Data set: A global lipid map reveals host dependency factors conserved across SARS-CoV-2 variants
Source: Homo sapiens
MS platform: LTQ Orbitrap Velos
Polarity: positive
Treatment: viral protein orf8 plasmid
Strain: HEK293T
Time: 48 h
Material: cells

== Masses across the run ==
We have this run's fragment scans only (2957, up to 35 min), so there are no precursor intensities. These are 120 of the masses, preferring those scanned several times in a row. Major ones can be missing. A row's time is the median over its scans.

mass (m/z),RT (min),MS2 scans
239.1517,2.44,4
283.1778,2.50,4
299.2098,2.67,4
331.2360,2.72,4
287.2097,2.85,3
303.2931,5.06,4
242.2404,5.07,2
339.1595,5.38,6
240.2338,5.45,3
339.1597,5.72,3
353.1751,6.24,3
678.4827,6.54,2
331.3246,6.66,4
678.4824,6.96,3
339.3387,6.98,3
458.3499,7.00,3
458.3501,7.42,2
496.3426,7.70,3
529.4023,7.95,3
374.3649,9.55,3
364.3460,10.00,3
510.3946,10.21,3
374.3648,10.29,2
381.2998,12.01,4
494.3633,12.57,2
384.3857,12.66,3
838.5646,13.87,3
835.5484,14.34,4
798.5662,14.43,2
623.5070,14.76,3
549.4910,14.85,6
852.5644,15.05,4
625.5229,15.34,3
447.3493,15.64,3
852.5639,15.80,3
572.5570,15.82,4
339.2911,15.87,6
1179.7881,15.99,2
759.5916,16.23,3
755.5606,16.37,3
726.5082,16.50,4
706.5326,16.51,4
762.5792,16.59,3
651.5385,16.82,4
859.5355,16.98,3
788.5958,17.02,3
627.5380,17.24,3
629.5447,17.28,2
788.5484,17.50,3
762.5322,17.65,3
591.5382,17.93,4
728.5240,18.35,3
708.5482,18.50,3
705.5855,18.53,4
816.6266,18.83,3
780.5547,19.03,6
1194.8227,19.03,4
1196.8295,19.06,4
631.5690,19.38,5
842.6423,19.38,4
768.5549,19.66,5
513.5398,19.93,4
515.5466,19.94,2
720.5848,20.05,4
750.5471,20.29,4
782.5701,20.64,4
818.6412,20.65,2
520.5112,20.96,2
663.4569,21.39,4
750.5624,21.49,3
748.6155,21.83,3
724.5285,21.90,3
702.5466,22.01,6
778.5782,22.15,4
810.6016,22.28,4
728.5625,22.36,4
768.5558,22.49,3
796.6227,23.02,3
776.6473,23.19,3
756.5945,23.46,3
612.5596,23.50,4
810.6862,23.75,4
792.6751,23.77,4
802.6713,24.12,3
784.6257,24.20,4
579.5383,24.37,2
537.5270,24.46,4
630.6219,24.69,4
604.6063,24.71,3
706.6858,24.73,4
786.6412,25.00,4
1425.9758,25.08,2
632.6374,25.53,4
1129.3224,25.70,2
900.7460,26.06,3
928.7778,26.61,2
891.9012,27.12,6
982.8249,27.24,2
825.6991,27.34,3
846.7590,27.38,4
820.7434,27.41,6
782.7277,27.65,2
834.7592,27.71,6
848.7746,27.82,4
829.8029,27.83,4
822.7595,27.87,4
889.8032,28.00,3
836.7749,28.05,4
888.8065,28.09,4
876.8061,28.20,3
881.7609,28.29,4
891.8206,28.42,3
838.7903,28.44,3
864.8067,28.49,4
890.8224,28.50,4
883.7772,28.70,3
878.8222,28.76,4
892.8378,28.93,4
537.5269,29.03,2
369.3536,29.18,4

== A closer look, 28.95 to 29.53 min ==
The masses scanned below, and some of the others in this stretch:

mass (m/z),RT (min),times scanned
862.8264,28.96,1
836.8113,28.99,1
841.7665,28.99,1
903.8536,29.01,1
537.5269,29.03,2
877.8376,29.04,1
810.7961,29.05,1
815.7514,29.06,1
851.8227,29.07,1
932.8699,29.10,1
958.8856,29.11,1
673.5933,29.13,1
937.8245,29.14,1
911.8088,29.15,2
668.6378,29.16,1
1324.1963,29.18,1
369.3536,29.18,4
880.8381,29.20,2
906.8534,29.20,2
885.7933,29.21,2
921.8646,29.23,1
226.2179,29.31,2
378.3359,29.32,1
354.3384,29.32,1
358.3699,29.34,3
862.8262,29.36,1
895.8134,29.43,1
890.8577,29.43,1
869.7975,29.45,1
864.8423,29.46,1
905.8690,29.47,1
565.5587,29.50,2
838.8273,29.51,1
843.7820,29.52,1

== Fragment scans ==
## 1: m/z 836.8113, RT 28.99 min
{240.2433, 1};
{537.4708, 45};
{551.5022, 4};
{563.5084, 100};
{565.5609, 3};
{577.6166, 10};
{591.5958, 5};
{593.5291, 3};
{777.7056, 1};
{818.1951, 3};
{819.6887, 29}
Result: The ion is C53H106NO5+. A better scan would help confirm this. Much of the strong signal is not assigned to this ion.

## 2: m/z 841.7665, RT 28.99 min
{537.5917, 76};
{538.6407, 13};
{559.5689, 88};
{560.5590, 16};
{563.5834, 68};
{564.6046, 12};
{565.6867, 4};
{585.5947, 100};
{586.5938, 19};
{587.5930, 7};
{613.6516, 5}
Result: Tentative composition C53H102NaO5+. Another ion of the same compound would help confirm this.

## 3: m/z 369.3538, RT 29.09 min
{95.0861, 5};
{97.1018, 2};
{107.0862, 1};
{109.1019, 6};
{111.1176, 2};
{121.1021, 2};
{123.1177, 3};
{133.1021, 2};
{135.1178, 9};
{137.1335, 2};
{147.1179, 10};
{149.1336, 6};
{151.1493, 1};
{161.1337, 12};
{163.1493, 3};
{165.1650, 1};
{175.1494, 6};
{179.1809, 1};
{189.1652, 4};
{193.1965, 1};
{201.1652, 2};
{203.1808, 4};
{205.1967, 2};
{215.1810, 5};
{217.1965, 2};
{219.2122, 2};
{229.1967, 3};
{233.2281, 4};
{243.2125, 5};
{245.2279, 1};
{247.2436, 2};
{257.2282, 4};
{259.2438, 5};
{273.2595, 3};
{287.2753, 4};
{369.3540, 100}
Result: The ion is C27H45+. Confidence 1.00.
Annotated peaks: m/z 95.0861 C7H11+ | m/z 97.1018 C7H13+ | m/z 107.0862 C8H11+ | m/z 109.1019 C8H13+ | m/z 111.1176 C8H15+ | m/z 121.1021 C9H13+ | m/z 123.1177 C9H15+ | m/z 133.1021 C10H13+ | m/z 135.1178 C10H15+ | m/z 137.1335 C10H17+ | m/z 147.1179 C11H15+ | m/z 149.1336 C11H17+ | m/z 151.1493 C11H19+ | m/z 161.1337 C12H17+ | m/z 163.1493 C12H19+ | m/z 165.1650 C12H21+ | m/z 175.1494 C13H19+ | m/z 179.1809 C13H23+ | m/z 189.1652 C14H21+ | m/z 193.1965 C14H25+ | m/z 201.1652 C15H21+ | m/z 203.1808 C15H23+ | m/z 205.1967 C15H25+ | m/z 215.1810 C16H23+ | m/z 217.1965 C16H25+ | m/z 219.2122 C16H27+ | m/z 229.1967 C17H25+ | m/z 233.2281 C17H29+ | m/z 243.2125 C18H27+ | m/z 245.2279 C18H29+ | m/z 247.2436 C18H31+ | m/z 257.2282 C19H29+ | m/z 259.2438 C19H31+ | m/z 273.2595 C20H33+ (C7H12 lost) | m/z 287.2753 C21H35+ (C6H10 lost) | m/z 369.3540 precursor

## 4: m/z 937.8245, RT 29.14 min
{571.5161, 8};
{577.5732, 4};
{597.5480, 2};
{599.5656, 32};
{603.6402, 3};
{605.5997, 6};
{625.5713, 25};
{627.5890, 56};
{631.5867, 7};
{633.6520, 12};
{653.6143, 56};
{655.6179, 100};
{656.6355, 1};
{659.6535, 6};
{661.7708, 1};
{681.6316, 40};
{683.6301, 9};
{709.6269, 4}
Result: The ion is C59H110NaO6+. A better scan would help confirm this.

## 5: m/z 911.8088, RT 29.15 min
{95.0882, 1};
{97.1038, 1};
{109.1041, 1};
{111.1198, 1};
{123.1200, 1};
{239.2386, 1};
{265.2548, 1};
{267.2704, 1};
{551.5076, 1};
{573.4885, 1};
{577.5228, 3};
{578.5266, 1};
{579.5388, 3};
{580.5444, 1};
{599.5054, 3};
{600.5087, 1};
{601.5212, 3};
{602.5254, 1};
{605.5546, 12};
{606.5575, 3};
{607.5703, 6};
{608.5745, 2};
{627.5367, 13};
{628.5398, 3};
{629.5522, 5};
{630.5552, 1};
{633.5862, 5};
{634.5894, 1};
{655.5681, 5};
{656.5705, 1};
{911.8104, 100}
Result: Ion C57H108NaO6+, likely [M+Na]+ of C57H108O6; structure open. Confidence 0.87. Likely class: Glycerolipids.
Annotated peaks: m/z 239.2386 C16H31O+ | m/z 265.2548 C18H33O+ | m/z 267.2704 C18H35O+ | m/z 551.5076 C35H67O4+ | m/z 573.4885 C35H66NaO4+ | m/z 577.5228 C37H69O4+ | m/z 579.5388 C37H71O4+ | m/z 599.5054 C37H68NaO4+ | m/z 605.5546 C39H73O4+ | m/z 607.5703 C39H75O4+ | m/z 627.5367 C39H72NaO4+ | m/z 633.5862 C41H77O4+ | m/z 655.5681 C41H76NaO4+ | m/z 911.8104 precursor

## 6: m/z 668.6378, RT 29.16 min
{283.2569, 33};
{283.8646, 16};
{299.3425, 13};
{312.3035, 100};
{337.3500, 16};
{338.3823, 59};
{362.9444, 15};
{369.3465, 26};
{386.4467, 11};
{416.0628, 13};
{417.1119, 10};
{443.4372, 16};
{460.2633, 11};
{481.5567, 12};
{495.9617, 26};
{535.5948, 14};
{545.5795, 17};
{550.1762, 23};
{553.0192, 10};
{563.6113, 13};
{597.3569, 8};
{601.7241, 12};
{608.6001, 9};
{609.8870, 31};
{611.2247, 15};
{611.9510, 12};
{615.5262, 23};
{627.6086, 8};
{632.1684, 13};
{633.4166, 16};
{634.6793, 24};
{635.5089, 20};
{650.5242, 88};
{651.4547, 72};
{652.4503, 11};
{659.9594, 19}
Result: Probably CE 18:1, C45H78O2, as [M+NH4]+.

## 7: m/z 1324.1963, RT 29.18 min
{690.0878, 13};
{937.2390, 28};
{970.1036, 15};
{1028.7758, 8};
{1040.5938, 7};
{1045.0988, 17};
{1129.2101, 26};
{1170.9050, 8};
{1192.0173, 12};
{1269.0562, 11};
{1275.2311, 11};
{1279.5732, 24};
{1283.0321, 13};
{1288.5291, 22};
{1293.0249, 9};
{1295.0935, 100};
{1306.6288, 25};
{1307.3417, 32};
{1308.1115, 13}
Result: Tentative composition C90H156NaO4+. Another ion of the same compound would help confirm this. Much of the strong signal is not assigned to this ion.

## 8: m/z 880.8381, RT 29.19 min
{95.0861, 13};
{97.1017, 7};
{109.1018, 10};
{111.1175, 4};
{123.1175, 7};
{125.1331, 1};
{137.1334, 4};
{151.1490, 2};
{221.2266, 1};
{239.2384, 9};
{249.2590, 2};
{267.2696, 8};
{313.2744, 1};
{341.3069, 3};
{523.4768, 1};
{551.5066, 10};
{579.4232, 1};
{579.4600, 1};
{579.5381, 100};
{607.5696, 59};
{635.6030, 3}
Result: triacylglycerol; TG 52:0; C55H106O6; [M+NH4]+.
Annotated peaks: m/z 95.0861 C7H11+ | m/z 97.1017 C7H13+ | m/z 109.1018 C8H13+ | m/z 123.1175 C9H15+ | m/z 239.2384 C16H31O+ | m/z 267.2696 C18H35O+ | m/z 551.5066 C35H67O4+ | m/z 579.5381 C37H71O4+ | m/z 607.5696 C39H75O4+

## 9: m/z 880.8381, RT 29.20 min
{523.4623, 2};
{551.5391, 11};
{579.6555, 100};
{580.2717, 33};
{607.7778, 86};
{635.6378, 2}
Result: Tentative composition C55H110NO6+.

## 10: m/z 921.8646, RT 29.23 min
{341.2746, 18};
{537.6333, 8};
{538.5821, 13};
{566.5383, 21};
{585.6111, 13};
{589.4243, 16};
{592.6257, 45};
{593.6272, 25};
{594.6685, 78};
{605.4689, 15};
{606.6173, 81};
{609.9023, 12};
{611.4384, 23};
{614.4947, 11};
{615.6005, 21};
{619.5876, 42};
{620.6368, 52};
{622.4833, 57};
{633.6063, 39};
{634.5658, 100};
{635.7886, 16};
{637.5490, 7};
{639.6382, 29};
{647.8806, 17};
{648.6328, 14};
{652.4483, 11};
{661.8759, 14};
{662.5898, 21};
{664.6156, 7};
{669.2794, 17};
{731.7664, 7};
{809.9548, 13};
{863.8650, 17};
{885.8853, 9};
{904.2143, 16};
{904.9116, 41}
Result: Tentative composition C57H113N2O6+. Another ion of the same compound would help confirm this.

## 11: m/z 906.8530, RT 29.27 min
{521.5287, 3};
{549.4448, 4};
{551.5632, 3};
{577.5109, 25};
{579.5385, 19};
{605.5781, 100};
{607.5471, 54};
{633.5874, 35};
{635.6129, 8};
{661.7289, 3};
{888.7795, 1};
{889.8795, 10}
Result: Appears at about the same time as scan 5, and the two masses fit one molecule, C57H108O6, as [M+Na]+ there and [M+NH4]+ here. That would make the ion C57H112NO6+.
Annotated peaks: m/z 577.5109 C36H67NO4+• | m/z 579.5385 C37H71O4+ | m/z 633.5874 C41H77O4+

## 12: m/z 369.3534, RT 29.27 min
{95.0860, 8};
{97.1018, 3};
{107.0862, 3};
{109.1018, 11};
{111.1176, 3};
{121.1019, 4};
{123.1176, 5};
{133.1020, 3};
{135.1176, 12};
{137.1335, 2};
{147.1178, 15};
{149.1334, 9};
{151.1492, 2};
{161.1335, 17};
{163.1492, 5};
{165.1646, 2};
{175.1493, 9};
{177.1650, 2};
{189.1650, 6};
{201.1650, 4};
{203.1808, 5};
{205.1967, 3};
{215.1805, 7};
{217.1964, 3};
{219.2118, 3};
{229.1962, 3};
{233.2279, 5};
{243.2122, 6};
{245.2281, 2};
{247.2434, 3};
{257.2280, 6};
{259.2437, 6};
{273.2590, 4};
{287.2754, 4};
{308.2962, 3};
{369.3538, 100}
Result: The ion is C27H45+. Confidence 1.00.
Annotated peaks: m/z 95.0860 C7H11+ | m/z 97.1018 C7H13+ | m/z 107.0862 C8H11+ | m/z 109.1018 C8H13+ | m/z 111.1176 C8H15+ | m/z 121.1019 C9H13+ | m/z 123.1176 C9H15+ | m/z 133.1020 C10H13+ | m/z 135.1176 C10H15+ | m/z 137.1335 C10H17+ | m/z 147.1178 C11H15+ | m/z 149.1334 C11H17+ | m/z 151.1492 C11H19+ | m/z 161.1335 C12H17+ | m/z 163.1492 C12H19+ | m/z 165.1646 C12H21+ | m/z 175.1493 C13H19+ | m/z 177.1650 C13H21+ | m/z 189.1650 C14H21+ | m/z 201.1650 C15H21+ | m/z 203.1808 C15H23+ | m/z 205.1967 C15H25+ | m/z 215.1805 C16H23+ | m/z 217.1964 C16H25+ | m/z 219.2118 C16H27+ | m/z 229.1962 C17H25+ | m/z 233.2279 C17H29+ | m/z 243.2122 C18H27+ | m/z 245.2281 C18H29+ | m/z 247.2434 C18H31+ | m/z 257.2280 C19H29+ | m/z 259.2437 C19H31+ | m/z 273.2590 C20H33+ (C7H12 lost) | m/z 287.2754 C21H35+ (C6H10 lost) | m/z 369.3538 precursor

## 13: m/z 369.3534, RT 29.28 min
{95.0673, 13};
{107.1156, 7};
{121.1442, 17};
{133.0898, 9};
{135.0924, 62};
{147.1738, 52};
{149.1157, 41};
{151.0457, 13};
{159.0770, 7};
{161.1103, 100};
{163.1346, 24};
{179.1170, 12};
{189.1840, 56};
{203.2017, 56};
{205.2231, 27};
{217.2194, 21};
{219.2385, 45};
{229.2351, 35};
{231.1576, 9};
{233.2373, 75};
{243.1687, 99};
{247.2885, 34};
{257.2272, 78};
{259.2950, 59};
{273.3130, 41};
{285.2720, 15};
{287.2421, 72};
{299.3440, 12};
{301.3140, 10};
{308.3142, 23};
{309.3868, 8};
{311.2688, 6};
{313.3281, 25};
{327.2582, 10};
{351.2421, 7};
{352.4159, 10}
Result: The ion is C27H45+. A better scan would help confirm this. Much of the strong signal is not assigned to this ion.

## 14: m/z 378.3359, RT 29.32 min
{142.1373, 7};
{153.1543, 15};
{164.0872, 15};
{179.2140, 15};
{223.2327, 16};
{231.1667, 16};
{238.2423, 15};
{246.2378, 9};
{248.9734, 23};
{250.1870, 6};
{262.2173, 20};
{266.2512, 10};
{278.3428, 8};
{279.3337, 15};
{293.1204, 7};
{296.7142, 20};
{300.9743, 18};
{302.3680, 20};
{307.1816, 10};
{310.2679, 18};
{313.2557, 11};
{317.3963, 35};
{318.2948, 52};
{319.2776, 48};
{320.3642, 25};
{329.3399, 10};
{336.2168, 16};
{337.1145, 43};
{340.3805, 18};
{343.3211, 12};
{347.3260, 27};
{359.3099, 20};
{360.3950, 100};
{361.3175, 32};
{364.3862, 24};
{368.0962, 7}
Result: The ion is C22H45NNaO2+. Another ion of the same compound would help confirm this. Much of the strong signal is not assigned to this ion.

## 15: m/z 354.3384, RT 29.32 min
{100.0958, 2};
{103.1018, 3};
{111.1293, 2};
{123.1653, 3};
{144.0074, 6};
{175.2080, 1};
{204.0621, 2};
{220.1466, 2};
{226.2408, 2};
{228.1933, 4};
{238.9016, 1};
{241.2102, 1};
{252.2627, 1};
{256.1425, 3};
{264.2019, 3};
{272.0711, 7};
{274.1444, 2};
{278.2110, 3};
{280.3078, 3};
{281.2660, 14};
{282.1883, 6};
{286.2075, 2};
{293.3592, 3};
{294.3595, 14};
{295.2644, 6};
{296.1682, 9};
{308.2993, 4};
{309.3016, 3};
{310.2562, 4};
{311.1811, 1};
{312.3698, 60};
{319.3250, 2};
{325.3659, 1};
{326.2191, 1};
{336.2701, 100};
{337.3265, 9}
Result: Tentative composition C22H44NO2+. A better scan would help confirm this. Much of the strong signal is not assigned to this ion.

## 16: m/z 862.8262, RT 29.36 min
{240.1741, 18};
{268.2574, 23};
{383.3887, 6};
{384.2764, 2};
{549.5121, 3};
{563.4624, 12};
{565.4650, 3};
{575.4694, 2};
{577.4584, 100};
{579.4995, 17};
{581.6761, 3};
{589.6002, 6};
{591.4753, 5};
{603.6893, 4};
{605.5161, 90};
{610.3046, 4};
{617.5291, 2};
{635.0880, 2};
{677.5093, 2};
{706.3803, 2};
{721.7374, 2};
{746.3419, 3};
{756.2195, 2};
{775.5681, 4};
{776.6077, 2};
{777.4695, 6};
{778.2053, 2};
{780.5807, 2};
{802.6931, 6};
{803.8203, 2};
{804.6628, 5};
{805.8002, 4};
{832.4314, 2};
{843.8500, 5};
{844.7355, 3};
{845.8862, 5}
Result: Tentative composition C55H108NO5+. A better scan would help confirm this. Much of the strong signal is not assigned to this ion.

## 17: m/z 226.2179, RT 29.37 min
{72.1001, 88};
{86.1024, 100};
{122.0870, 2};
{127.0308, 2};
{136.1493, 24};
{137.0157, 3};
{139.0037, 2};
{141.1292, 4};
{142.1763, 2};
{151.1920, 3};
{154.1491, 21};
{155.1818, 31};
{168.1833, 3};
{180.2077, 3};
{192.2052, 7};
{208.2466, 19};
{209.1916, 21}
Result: Tentative composition C14H28NO+. A better scan would help confirm this. Much of the strong signal is not assigned to this ion.

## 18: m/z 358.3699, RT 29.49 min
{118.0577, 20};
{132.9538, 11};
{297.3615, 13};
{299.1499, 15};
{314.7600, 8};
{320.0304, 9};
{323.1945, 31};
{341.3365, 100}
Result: Tentative composition C22H48NO2+.

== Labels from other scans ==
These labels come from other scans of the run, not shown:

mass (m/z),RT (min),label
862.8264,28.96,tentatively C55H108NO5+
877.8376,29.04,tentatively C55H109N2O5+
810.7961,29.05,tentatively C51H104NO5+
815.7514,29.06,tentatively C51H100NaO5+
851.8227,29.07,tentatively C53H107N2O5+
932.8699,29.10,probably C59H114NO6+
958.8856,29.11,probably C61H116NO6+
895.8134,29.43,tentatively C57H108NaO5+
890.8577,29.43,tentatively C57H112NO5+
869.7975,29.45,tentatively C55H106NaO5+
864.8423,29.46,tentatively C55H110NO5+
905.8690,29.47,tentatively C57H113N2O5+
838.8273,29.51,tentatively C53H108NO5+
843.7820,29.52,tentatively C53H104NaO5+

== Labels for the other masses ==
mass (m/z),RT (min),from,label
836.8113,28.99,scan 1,probably C53H106NO5+ (the spectrum may be mixed)
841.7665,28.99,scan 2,tentatively C53H102NaO5+
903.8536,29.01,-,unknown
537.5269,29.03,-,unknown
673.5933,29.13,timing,probably [M+Na]+ of the molecule that gives 668.6378 (likely CE 18:1)
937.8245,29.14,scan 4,probably C59H110NaO6+
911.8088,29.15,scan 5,probably C57H108O6 [M+Na]+
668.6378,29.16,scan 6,"likely CE 18:1, C45H78O2 [M+NH4]+"
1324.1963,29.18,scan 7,tentatively C90H156NaO4+ (the spectrum may be mixed)
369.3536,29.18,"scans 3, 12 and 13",C27H45+
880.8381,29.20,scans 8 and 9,"TG 52:0, C55H106O6 [M+NH4]+"
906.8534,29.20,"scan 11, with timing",probably [M+NH4]+ of the molecule that gives 911.8088 (C57H108O6)
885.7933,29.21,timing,probably [M+Na]+ of the molecule that gives 880.8381 (TG 52:0)
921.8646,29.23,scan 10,tentatively C57H113N2O6+
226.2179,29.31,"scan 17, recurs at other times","tentatively C14H28NO+ (the spectrum may be mixed) (perhaps background, or a peak's tail)"
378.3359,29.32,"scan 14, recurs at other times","probably C22H45NNaO2+ (the spectrum may be mixed) (perhaps background, or a peak's tail)"
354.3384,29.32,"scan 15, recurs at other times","tentatively C22H44NO2+ (the spectrum may be mixed) (perhaps background, or a peak's tail)"
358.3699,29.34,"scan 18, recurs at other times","tentatively C22H48NO2+ (perhaps background, or a peak's tail)"
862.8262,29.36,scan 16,tentatively C55H108NO5+ (the spectrum may be mixed)
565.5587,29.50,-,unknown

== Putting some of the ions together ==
- At 29.15 min, 2 masses probably come from one molecule, C57H108O6: 911.8088 [M+Na]+ and 906.8534 [M+NH4]+.
- At 29.16 min, 2 masses probably come from one molecule, likely CE 18:1 (C45H78O2): 668.6378 [M+NH4]+ and 673.5933 [M+Na]+.
- At 29.20 min, 2 masses probably come from one molecule, TG 52:0 (C55H106O6): 880.8381 [M+NH4]+ and 885.7933 [M+Na]+.